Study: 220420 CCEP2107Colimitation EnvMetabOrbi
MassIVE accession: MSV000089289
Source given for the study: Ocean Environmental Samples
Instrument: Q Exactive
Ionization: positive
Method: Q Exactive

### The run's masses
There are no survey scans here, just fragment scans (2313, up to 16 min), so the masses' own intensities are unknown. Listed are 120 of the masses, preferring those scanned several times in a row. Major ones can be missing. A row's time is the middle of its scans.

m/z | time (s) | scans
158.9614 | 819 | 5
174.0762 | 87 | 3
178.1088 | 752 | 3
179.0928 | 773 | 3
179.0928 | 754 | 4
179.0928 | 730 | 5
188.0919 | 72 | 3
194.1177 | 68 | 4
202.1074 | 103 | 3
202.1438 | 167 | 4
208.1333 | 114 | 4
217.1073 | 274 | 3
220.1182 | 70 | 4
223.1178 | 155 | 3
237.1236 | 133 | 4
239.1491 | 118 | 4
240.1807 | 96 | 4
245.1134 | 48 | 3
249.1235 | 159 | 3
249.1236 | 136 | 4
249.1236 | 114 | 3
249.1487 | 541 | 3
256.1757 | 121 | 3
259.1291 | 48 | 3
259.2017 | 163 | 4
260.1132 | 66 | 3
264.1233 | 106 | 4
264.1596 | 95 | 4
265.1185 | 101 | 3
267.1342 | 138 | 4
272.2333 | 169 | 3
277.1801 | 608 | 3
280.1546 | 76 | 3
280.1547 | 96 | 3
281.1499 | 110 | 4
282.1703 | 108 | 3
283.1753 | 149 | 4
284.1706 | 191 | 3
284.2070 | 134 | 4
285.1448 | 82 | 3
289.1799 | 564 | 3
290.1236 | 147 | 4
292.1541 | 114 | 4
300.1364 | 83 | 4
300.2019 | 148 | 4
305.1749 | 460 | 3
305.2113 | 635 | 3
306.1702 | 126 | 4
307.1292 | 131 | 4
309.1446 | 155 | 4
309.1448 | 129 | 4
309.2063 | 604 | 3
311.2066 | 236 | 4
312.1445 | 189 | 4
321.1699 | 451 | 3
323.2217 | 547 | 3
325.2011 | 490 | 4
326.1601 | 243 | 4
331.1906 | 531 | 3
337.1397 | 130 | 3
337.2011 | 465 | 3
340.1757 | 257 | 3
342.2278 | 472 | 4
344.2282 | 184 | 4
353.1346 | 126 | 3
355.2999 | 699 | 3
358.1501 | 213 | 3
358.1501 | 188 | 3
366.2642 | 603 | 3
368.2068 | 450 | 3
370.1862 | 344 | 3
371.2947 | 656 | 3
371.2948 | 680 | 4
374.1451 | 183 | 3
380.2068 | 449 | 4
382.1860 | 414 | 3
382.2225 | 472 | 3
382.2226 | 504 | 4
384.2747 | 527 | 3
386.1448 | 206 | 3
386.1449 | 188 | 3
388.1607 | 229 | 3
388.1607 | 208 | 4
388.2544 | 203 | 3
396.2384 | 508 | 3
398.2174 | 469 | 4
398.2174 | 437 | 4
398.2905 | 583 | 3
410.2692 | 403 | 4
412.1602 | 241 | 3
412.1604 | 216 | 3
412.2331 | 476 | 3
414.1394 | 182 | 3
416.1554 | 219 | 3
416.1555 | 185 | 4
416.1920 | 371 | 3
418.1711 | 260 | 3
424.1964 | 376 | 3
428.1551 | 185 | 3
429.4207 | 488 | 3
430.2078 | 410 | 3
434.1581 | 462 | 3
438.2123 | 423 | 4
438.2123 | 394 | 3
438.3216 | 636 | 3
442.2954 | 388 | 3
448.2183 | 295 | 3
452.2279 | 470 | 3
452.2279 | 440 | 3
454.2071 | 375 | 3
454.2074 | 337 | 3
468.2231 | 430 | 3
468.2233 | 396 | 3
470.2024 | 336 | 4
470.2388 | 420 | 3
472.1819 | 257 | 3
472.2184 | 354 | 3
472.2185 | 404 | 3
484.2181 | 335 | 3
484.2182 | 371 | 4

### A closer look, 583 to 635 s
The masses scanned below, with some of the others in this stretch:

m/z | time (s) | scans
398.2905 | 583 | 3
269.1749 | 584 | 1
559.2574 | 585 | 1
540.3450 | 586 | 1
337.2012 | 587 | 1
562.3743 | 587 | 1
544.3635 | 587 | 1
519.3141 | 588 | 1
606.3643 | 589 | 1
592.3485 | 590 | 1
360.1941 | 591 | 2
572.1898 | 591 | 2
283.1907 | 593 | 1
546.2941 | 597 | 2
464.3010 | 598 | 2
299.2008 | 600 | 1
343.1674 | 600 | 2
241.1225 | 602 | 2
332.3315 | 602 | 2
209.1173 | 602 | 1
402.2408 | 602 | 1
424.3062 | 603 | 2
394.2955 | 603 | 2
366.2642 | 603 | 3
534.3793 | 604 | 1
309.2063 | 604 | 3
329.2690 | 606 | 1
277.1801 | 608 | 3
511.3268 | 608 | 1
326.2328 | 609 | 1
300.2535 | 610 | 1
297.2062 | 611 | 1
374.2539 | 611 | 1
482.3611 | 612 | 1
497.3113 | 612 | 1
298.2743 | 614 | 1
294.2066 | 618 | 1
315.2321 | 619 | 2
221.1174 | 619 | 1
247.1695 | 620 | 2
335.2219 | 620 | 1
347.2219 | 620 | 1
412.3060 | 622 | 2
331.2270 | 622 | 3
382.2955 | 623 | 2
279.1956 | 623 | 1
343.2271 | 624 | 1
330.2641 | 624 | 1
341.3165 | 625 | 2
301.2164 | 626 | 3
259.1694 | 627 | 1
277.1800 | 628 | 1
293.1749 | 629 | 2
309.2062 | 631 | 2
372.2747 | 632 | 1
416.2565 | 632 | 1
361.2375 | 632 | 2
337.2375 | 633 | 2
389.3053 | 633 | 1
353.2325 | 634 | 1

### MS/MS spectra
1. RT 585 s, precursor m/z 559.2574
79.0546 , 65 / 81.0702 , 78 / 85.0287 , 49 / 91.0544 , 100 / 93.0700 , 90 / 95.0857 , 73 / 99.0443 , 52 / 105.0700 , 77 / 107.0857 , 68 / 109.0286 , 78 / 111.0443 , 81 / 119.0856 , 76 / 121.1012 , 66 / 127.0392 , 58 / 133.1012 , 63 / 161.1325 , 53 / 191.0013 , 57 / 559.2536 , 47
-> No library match. No confident formula. By mass alone: 161.1325 C12H17+, 133.1012 C10H13+, 127.0392 C6H7O3+, 121.1012 C9H13+, 119.0856 C9H11+, 111.0443 C6H7O2+, 109.0286 C6H5O2+, 107.0857 C8H11+, 105.0700 C8H9+, 99.0443 C5H7O2+, 95.0857 C7H11+, 93.0700 C7H9+, 91.0544 C7H7+, 85.0287 C4H5O2+, 81.0702 C6H9+, 79.0546 C6H7+. Commonly read as 91.0544 (benzyl or tropylium), though other structures fit.

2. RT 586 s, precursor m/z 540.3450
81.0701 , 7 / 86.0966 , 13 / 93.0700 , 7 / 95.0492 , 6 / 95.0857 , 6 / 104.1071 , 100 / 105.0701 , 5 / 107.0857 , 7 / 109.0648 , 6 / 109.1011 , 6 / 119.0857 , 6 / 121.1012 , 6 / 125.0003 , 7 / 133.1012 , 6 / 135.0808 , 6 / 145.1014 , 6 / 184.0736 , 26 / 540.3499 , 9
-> Ion formula probably C29H51NO6P+. Confidence 0.59.
Fragment ions:
  81.0701 C6H9+
  86.0966 C5H12N+
  93.0700 C7H9+
  95.0492 C6H7O+
  95.0857 C7H11+
  104.1071 C5H14NO+
  105.0701 C8H9+
  107.0857 C8H11+
  109.0648 C7H9O+
  109.1011 C8H13+
  119.0857 C9H11+
  121.1012 C9H13+
  125.0003 C2H6O4P+
  133.1012 C10H13+
  135.0808 C9H11O+
  145.1014 C11H13+
  184.0736 C5H15NO4P+
  540.3499 precursor

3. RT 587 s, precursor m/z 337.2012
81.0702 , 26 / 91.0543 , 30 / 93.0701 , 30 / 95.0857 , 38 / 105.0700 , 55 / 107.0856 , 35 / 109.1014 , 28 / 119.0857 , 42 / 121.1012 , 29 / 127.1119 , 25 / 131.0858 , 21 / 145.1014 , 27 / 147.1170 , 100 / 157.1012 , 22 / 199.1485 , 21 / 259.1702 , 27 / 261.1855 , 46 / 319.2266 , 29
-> C19H29O5+; most likely C19H28O5 as [M+H]+. No structure assigned. Confidence 0.70.
Fragment ions:
  81.0702 C6H9+
  91.0543 C7H7+
  93.0701 C7H9+
  95.0857 C7H11+
  105.0700 C8H9+
  107.0856 C8H11+
  109.1014 C8H13+
  119.0857 C9H11+
  121.1012 C9H13+
  127.1119 C8H15O+
  131.0858 C10H11+
  145.1014 C11H13+
  147.1170 C11H15+
  157.1012 C12H13+
  199.1485 C15H19+
  259.1702 C17H23O2+ loss of C2H6O3
  261.1855 C17H25O2+ loss of C2H4O3

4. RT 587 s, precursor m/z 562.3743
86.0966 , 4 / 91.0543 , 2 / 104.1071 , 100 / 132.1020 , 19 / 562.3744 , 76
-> Ion formula probably C32H52NO7+. Confidence 0.85. Class: Glycerolipids.
Fragment ions:
  104.1071 C5H14NO+
  132.1020 C6H14NO2+
  562.3744 precursor

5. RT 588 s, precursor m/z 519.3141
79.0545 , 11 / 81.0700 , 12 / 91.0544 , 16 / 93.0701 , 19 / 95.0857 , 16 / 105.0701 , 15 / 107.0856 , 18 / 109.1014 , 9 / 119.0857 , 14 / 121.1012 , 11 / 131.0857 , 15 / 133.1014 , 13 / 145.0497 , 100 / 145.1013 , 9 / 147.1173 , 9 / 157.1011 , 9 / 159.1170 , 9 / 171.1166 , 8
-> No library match. Ranked ion formulas (unconfirmed): C30H47O5S+ 0.85. If C30H47O5S+: peaks explained: 171.1166 C13H15+, 159.1170 C12H15+, 157.1011 C12H13+, 147.1173 C11H15+, 145.1013 C11H13+, 145.0497 C6H9O4+, 133.1014 C10H13+, 131.0857 C10H11+, 121.1012 C9H13+, 119.0857 C9H11+, 109.1014 C8H13+, 107.0856 C8H11+, 105.0701 C8H9+, 95.0857 C7H11+, 93.0701 C7H9+, 91.0544 C7H7+, 81.0700 C6H9+, 79.0545 C6H7+.

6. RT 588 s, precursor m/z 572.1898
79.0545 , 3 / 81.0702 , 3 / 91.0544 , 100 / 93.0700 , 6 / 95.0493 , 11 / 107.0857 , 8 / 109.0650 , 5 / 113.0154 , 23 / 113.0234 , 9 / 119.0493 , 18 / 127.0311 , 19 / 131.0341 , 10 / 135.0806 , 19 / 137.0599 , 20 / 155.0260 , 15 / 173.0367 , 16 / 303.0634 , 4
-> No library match. Ranked ion formulas (unconfirmed): C25H35NO12P+ 0.32. By mass alone: 137.0599 C8H9O2+, 135.0806 C9H11O+, 131.0341 C5H7O4+, 113.0234 C5H5O3+, 109.0650 C7H9O+, 107.0857 C8H11+, 95.0493 C6H7O+, 93.0700 C7H9+, 91.0544 C7H7+. Commonly read as 91.0544 (benzyl or tropylium), though other structures fit.

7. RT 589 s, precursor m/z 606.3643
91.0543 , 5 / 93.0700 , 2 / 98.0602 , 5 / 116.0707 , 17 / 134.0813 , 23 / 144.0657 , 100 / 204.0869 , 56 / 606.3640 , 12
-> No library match. Ranked ion formulas (unconfirmed): C33H52NO9+ 0.86. If C33H52NO9+: assigned product ions: 204.0869 C8H14NO5+, 91.0543 C7H7+.

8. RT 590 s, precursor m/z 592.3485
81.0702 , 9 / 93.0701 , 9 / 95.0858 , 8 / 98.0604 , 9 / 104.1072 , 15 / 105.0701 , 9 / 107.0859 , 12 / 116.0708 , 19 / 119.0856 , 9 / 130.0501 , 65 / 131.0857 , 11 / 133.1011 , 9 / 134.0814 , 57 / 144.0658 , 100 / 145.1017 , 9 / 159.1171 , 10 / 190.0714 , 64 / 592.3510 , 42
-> Ion formula probably C32H50NO9+. A better scan would help confirm this. Confidence 0.80.
Fragment ions:
  81.0702 C6H9+
  93.0701 C7H9+
  95.0858 C7H11+
  98.0604 C5H8NO+
  104.1072 C5H14NO+
  105.0701 C8H9+
  107.0859 C8H11+
  116.0708 C5H10NO2+
  119.0856 C9H11+
  130.0501 C5H8NO3+
  131.0857 C10H11+
  133.1011 C10H13+
  134.0814 C5H12NO3+
  144.0658 C6H10NO3+
  145.1017 C11H13+
  159.1171 C12H15+
  190.0714 C7H12NO5+
  592.3510 precursor

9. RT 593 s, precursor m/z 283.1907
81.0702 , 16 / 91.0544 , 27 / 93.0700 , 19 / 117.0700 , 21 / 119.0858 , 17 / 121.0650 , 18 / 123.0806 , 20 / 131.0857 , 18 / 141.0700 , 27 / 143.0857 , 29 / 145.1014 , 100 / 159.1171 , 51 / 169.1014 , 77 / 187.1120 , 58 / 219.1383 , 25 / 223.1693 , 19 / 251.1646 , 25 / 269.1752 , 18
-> C16H27O4+; most likely C16H26O4 as [M+H]+. No structure assigned. Confidence 0.78.
Fragment ions:
  81.0702 C6H9+
  91.0544 C7H7+
  93.0700 C7H9+
  117.0700 C9H9+
  119.0858 C9H11+
  121.0650 C8H9O+
  123.0806 C8H11O+
  131.0857 C10H11+
  141.0700 C11H9+
  143.0857 C11H11+
  145.1014 C11H13+
  169.1014 C13H13+
  187.1120 C13H15O+
  219.1383 C14H19O2+
  223.1693 C14H23O2+ loss of C2H4O2
  251.1646 C15H23O3+ loss of CH4O
  269.1752 C15H25O4+ loss of CH2

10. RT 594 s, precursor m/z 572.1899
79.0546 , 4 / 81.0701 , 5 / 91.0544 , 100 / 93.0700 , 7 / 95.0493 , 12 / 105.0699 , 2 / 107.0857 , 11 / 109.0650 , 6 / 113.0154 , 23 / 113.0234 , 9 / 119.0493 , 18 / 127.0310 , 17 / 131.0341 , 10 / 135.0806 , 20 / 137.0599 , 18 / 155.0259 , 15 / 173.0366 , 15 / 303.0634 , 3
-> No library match. Ranked ion formulas (unconfirmed): C25H35NO12P+ 0.29. By mass alone: 137.0599 C8H9O2+, 135.0806 C9H11O+, 131.0341 C5H7O4+, 113.0234 C5H5O3+, 109.0650 C7H9O+, 107.0857 C8H11+, 95.0493 C6H7O+, 93.0700 C7H9+, 91.0544 C7H7+. Commonly read as 91.0544 (benzyl or tropylium), though other structures fit.

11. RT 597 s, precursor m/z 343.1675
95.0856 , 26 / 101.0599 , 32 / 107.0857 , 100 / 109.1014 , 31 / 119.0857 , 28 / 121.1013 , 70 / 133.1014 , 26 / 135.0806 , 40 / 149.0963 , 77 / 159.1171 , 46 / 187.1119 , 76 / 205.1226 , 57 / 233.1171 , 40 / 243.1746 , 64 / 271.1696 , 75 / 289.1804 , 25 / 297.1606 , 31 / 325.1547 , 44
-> Ion formula probably C18H28ClO4+. This ion alone may not settle the call. Confidence 0.88.
Fragment ions:
  95.0856 C7H11+
  101.0599 C5H9O2+
  107.0857 C8H11+
  109.1014 C8H13+
  119.0857 C9H11+
  121.1013 C9H13+
  133.1014 C10H13+
  135.0806 C9H11O+
  149.0963 C10H13O+
  159.1171 C12H15+
  187.1119 C13H15O+
  205.1226 C13H17O2+
  243.1746 C17H23O+
  271.1696 C18H23O2+
  289.1804 C18H25O3+

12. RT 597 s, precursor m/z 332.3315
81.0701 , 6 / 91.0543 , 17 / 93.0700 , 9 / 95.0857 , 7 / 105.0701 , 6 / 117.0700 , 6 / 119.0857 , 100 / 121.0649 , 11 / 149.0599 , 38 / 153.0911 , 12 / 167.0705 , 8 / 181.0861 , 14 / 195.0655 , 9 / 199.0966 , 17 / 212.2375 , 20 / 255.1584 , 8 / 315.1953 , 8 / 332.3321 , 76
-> Ion formula probably C23H42N+. Confidence 0.72.
Fragment ions:
  81.0701 C6H9+
  91.0543 C7H7+
  93.0700 C7H9+
  95.0857 C7H11+
  105.0701 C8H9+
  117.0700 C9H9+
  119.0857 C9H11+
  212.2375 C14H30N+
  332.3321 precursor

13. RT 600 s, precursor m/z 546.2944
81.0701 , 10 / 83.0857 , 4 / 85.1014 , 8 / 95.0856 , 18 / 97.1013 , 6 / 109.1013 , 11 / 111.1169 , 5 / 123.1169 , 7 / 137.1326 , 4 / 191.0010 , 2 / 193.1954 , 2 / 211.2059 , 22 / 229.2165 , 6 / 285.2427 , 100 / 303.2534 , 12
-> Tentatively the lipid SQMG 14:0 (C23H44O11S, [M+NH4]+). Confidence 0.67.
Fragment ions:
  81.0701 C6H9+
  83.0857 C6H11+
  85.1014 C6H13+
  95.0856 C7H11+
  97.1013 C7H13+
  109.1013 C8H13+
  111.1169 C8H15+
  123.1169 C9H15+
  137.1326 C10H17+
  211.2059 C14H27O+
  229.2165 C14H29O2+
  285.2427 C17H33O3+
  303.2534 C17H35O4+

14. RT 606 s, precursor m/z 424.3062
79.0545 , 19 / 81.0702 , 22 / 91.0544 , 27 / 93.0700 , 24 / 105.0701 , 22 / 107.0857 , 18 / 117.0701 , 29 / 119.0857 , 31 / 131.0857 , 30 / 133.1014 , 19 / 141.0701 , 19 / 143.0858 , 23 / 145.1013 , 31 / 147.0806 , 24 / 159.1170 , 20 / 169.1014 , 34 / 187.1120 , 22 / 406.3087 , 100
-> C24H42NO5+; most likely C24H38O5 as [M+NH4]+. No structure assigned. Confidence 0.93.
Fragment ions:
  79.0545 C6H7+
  81.0702 C6H9+
  91.0544 C7H7+
  93.0700 C7H9+
  105.0701 C8H9+
  107.0857 C8H11+
  117.0701 C9H9+
  119.0857 C9H11+
  131.0857 C10H11+
  133.1014 C10H13+
  141.0701 C11H9+
  143.0858 C11H11+
  145.1013 C11H13+
  147.0806 C10H11O+
  159.1170 C12H15+
  169.1014 C13H13+
  187.1120 C13H15O+

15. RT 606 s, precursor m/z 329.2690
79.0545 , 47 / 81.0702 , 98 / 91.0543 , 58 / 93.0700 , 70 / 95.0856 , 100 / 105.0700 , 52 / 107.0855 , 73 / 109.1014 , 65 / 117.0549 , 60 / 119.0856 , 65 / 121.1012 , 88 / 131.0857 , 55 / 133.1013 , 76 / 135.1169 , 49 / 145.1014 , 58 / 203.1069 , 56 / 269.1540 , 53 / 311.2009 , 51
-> Ion formula probably C19H37O4+. Confidence 0.59.
Fragment ions:
  79.0545 C6H7+
  81.0702 C6H9+
  91.0543 C7H7+
  93.0700 C7H9+
  95.0856 C7H11+
  105.0700 C8H9+
  107.0855 C8H11+
  109.1014 C8H13+
  117.0549 C5H9O3+
  119.0856 C9H11+
  121.1012 C9H13+
  131.0857 C10H11+
  133.1013 C10H13+
  135.1169 C10H15+
  145.1014 C11H13+

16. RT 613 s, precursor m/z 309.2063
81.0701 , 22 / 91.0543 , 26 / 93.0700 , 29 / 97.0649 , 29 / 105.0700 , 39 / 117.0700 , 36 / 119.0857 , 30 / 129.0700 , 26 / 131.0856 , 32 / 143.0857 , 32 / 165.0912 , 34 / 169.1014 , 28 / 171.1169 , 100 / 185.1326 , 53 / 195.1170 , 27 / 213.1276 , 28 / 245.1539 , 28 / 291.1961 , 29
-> Ion formula C18H29O4+; adduct and structure open. Confidence 0.99.
Fragment ions:
  81.0701 C6H9+
  91.0543 C7H7+
  93.0700 C7H9+
  97.0649 C6H9O+
  105.0700 C8H9+
  117.0700 C9H9+
  119.0857 C9H11+
  129.0700 C10H9+
  131.0856 C10H11+
  143.0857 C11H11+
  165.0912 C10H13O2+
  169.1014 C13H13+
  195.1170 C15H15+
  213.1276 C15H17O+
  245.1539 C16H21O2+
  291.1961 C18H27O3+ loss of H2O

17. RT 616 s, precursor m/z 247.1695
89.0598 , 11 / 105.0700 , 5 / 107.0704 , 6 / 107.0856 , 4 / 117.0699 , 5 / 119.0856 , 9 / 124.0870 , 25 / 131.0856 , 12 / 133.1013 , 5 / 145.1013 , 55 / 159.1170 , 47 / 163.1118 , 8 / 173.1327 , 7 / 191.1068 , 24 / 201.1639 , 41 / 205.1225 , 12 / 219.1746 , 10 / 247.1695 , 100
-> Ion formula C16H23O2+; adduct and structure open. Confidence 1.00.
Fragment ions:
  105.0700 C8H9+
  107.0856 C8H11+
  117.0699 C9H9+
  119.0856 C9H11+
  131.0856 C10H11+
  133.1013 C10H13+
  145.1013 C11H13+
  159.1170 C12H15+ loss of C4H8O2
  163.1118 C11H15O+ loss of C5H8O
  173.1327 C13H17+ loss of C3H6O2
  191.1068 C12H15O2+ loss of C4H8
  201.1639 C15H21+ loss of CH2O2
  205.1225 C13H17O2+ loss of C3H6
  219.1746 C15H23O+ loss of CO
  247.1695 precursor

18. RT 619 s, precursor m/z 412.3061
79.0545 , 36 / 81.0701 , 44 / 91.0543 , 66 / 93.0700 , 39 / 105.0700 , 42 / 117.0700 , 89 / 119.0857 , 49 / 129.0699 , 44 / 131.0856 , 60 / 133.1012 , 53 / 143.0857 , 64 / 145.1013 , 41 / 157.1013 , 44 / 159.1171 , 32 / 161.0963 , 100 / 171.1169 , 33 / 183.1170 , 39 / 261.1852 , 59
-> C23H42NO5+; most likely C23H38O5 as [M+NH4]+. No structure assigned. Confidence 0.93.
Fragment ions:
  79.0545 C6H7+
  81.0701 C6H9+
  91.0543 C7H7+
  93.0700 C7H9+
  105.0700 C8H9+
  117.0700 C9H9+
  119.0857 C9H11+
  129.0699 C10H9+
  131.0856 C10H11+
  133.1012 C10H13+
  143.0857 C11H11+
  145.1013 C11H13+
  157.1013 C12H13+
  159.1171 C12H15+
  161.0963 C11H13O+
  171.1169 C13H15+
  183.1170 C14H15+

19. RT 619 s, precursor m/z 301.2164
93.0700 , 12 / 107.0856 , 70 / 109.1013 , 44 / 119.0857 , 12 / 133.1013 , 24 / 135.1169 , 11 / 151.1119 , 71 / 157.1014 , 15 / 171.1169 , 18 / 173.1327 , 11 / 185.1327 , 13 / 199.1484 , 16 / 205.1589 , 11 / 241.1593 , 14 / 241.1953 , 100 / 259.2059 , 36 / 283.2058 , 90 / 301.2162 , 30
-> Ion formula C20H29O2+; adduct and structure open. Confidence 1.00.
Fragment ions:
  93.0700 C7H9+
  107.0856 C8H11+
  109.1013 C8H13+
  119.0857 C9H11+
  133.1013 C10H13+
  135.1169 C10H15+
  151.1119 C10H15O+
  157.1014 C12H13+
  171.1169 C13H15+
  173.1327 C13H17+
  185.1327 C14H17+
  199.1484 C15H19+
  205.1589 C14H21O+ loss of C6H8O
  241.1593 C17H21O+ loss of C3H8O
  241.1953 C18H25+ loss of C2H4O2
  259.2059 C18H27O+ loss of C2H2O
  283.2058 C20H27O+ loss of H2O
  301.2162 precursor

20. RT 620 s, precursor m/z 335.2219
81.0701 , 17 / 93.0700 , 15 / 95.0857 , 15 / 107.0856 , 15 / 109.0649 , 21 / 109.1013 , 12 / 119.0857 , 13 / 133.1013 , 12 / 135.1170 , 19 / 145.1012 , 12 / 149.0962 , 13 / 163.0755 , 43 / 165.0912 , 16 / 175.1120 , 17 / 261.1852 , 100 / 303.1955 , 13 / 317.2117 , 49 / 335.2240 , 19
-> Ion formula C20H31O4+; adduct and structure open. Confidence 1.00.
Fragment ions:
  81.0701 C6H9+
  93.0700 C7H9+
  95.0857 C7H11+
  107.0856 C8H11+
  109.0649 C7H9O+
  109.1013 C8H13+
  119.0857 C9H11+
  133.1013 C10H13+
  135.1170 C10H15+
  145.1012 C11H13+
  149.0962 C10H13O+
  163.0755 C10H11O2+
  165.0912 C10H13O2+
  175.1120 C12H15O+
  261.1852 C17H25O2+ loss of C3H6O2
  303.1955 C19H27O3+ loss of CH4O
  317.2117 C20H29O3+ loss of H2O
  335.2240 precursor

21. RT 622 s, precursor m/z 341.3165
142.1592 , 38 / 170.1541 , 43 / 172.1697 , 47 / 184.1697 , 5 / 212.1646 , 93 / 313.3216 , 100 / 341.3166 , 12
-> C20H41N2O2+; most likely C20H40N2O2 as [M+H]+. No structure assigned. Confidence 0.99.
Fragment ions:
  142.1592 C9H20N+
  170.1541 C10H20NO+
  172.1697 C10H22NO+
  184.1697 C11H22NO+
  212.1646 C12H22NO2+
  313.3216 C19H41N2O+ loss of CO
  341.3166 precursor

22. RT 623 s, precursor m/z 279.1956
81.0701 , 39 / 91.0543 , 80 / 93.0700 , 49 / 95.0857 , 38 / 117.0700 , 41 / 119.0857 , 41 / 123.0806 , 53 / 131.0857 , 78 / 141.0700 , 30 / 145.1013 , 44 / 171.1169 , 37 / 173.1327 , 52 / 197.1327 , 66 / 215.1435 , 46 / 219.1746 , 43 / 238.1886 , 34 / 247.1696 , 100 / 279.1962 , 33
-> Ion formula C17H27O3+; adduct and structure open. Confidence 0.99.
Fragment ions:
  81.0701 C6H9+
  91.0543 C7H7+
  93.0700 C7H9+
  95.0857 C7H11+
  117.0700 C9H9+
  119.0857 C9H11+
  123.0806 C8H11O+
  131.0857 C10H11+
  141.0700 C11H9+
  145.1013 C11H13+
  173.1327 C13H17+
  197.1327 C15H17+
  215.1435 C15H19O+
  219.1746 C15H23O+ loss of C2H4O2
  247.1696 C16H23O2+ loss of CH4O
  279.1962 precursor

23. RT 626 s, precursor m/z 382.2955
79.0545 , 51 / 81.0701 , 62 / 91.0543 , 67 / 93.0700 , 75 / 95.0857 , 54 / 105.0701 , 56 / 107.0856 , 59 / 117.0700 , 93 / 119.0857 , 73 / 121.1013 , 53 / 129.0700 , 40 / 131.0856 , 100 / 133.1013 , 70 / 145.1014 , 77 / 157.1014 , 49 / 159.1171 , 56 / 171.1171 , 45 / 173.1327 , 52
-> Ion formula C22H40NO4+; adduct and structure open. Confidence 0.98.
Fragment ions:
  79.0545 C6H7+
  81.0701 C6H9+
  91.0543 C7H7+
  93.0700 C7H9+
  95.0857 C7H11+
  105.0701 C8H9+
  107.0856 C8H11+
  117.0700 C9H9+
  119.0857 C9H11+
  121.1013 C9H13+
  129.0700 C10H9+
  131.0856 C10H11+
  133.1013 C10H13+
  145.1014 C11H13+
  157.1014 C12H13+
  159.1171 C12H15+
  171.1171 C13H15+
  173.1327 C13H17+

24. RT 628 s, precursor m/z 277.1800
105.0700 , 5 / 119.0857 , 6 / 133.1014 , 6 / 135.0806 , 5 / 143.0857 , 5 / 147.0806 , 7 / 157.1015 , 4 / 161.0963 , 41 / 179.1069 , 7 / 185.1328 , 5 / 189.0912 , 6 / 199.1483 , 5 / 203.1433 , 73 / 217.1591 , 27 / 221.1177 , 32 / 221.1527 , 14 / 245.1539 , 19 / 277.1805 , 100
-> Ion formula C17H25O3+; adduct and structure open. Confidence 1.00.
Fragment ions:
  105.0700 C8H9+
  119.0857 C9H11+
  133.1014 C10H13+
  135.0806 C9H11O+
  143.0857 C11H11+
  147.0806 C10H11O+
  157.1015 C12H13+
  161.0963 C11H13O+
  179.1069 C11H15O2+ loss of C6H10O
  185.1328 C14H17+ loss of C3H8O3
  189.0912 C12H13O2+ loss of C5H12O
  199.1483 C15H19+ loss of C2H6O3
  203.1433 C14H19O+ loss of C3H6O2
  217.1591 C15H21O+ loss of C2H4O2
  221.1177 C13H17O3+ loss of C4H8
  245.1539 C16H21O2+ loss of CH4O
  277.1805 precursor

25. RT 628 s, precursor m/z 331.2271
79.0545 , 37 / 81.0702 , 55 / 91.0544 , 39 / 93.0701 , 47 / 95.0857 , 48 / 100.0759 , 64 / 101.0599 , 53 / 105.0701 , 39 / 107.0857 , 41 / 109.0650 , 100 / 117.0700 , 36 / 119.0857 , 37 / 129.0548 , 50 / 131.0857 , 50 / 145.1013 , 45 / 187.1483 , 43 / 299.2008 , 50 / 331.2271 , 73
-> Ion formula C21H31O3+; adduct and structure open. Confidence 1.00.
Fragment ions:
  79.0545 C6H7+
  81.0702 C6H9+
  91.0544 C7H7+
  93.0701 C7H9+
  95.0857 C7H11+
  101.0599 C5H9O2+
  105.0701 C8H9+
  107.0857 C8H11+
  109.0650 C7H9O+
  117.0700 C9H9+
  119.0857 C9H11+
  129.0548 C6H9O3+
  131.0857 C10H11+
  145.1013 C11H13+
  187.1483 C14H19+
  299.2008 C20H27O2+ loss of CH4O
  331.2271 precursor

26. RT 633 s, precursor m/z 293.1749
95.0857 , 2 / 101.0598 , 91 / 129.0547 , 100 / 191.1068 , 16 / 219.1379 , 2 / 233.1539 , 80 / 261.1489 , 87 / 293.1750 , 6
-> C17H25O4+; most likely C17H24O4 as [M+H]+. No structure assigned. Confidence 1.00.
Fragment ions:
  101.0598 C5H9O2+
  129.0547 C6H9O3+
  191.1068 C12H15O2+
  233.1539 C15H21O2+ loss of C2H4O2
  261.1489 C16H21O3+ loss of CH4O
  293.1750 precursor
Ranked candidates for C17H24O4 [M+H]+:
  0.11 COC(=O)CCCC(=O)c1cc(C(C)C)c(OC)cc1C
  0.06 methyl 5-(4-ethoxy-2,3,6-trimethylphenyl)-5-oxopentanoate, CCOc1cc(C)c(C(=O)CCCC(=O)OC)c(C)c1C
  0.83 not listed

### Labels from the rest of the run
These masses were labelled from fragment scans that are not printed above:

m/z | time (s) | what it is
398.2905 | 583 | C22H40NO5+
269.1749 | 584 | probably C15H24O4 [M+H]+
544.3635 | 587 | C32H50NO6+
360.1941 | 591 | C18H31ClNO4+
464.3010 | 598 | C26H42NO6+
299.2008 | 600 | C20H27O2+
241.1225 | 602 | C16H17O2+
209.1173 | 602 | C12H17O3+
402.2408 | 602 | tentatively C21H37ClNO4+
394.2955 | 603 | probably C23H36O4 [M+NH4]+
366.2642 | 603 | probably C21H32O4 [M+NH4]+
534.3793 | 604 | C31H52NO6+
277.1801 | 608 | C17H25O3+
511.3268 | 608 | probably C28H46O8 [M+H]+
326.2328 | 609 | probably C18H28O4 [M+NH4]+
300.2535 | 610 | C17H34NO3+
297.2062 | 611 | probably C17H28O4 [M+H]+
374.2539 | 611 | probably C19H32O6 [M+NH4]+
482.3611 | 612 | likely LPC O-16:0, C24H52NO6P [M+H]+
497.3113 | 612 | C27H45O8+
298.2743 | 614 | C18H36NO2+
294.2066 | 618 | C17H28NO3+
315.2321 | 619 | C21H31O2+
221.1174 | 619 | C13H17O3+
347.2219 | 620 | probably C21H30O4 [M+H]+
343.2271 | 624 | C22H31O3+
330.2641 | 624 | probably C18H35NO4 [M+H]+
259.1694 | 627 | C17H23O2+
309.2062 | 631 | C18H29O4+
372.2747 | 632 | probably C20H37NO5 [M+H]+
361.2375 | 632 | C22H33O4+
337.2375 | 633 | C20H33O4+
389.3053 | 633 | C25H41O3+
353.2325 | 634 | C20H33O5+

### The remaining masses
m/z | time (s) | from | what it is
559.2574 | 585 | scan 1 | not assigned
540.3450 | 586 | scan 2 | tentatively C29H51NO6P+
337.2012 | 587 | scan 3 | probably C19H28O5 [M+H]+
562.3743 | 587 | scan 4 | tentatively C32H52NO7+
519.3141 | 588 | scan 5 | not assigned
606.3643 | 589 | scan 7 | not assigned
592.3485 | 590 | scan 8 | tentatively C32H50NO9+
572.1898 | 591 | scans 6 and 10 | not assigned
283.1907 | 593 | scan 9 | probably C16H26O4 [M+H]+
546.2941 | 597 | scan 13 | tentatively SQMG 14:0, C23H44O11S [M+NH4]+
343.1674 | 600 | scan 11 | tentatively C18H28ClO4+
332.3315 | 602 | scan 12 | tentatively C23H42N+
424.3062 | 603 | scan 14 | probably C24H38O5 [M+NH4]+
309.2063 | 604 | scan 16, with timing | probably [M+H]+ of the molecule that gives 326.2328 (C18H28O4)
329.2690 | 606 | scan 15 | tentatively C19H37O4+
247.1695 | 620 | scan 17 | C16H23O2+
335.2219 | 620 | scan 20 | C20H31O4+
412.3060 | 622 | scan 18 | probably C23H38O5 [M+NH4]+
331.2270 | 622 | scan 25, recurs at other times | C21H31O3+ (perhaps background, or a peak's tail)
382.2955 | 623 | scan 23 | C22H40NO4+
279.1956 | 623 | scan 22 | C17H27O3+
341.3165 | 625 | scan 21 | probably C20H40N2O2 [M+H]+
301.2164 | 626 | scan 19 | C20H29O2+
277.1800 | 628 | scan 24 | C17H25O3+
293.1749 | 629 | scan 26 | probably C17H24O4 [M+H]+
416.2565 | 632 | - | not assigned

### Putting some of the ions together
- At 609 s, 2 masses probably come from one molecule, C18H28O4: 326.2328 [M+NH4]+ and 309.2063 [M+H]+.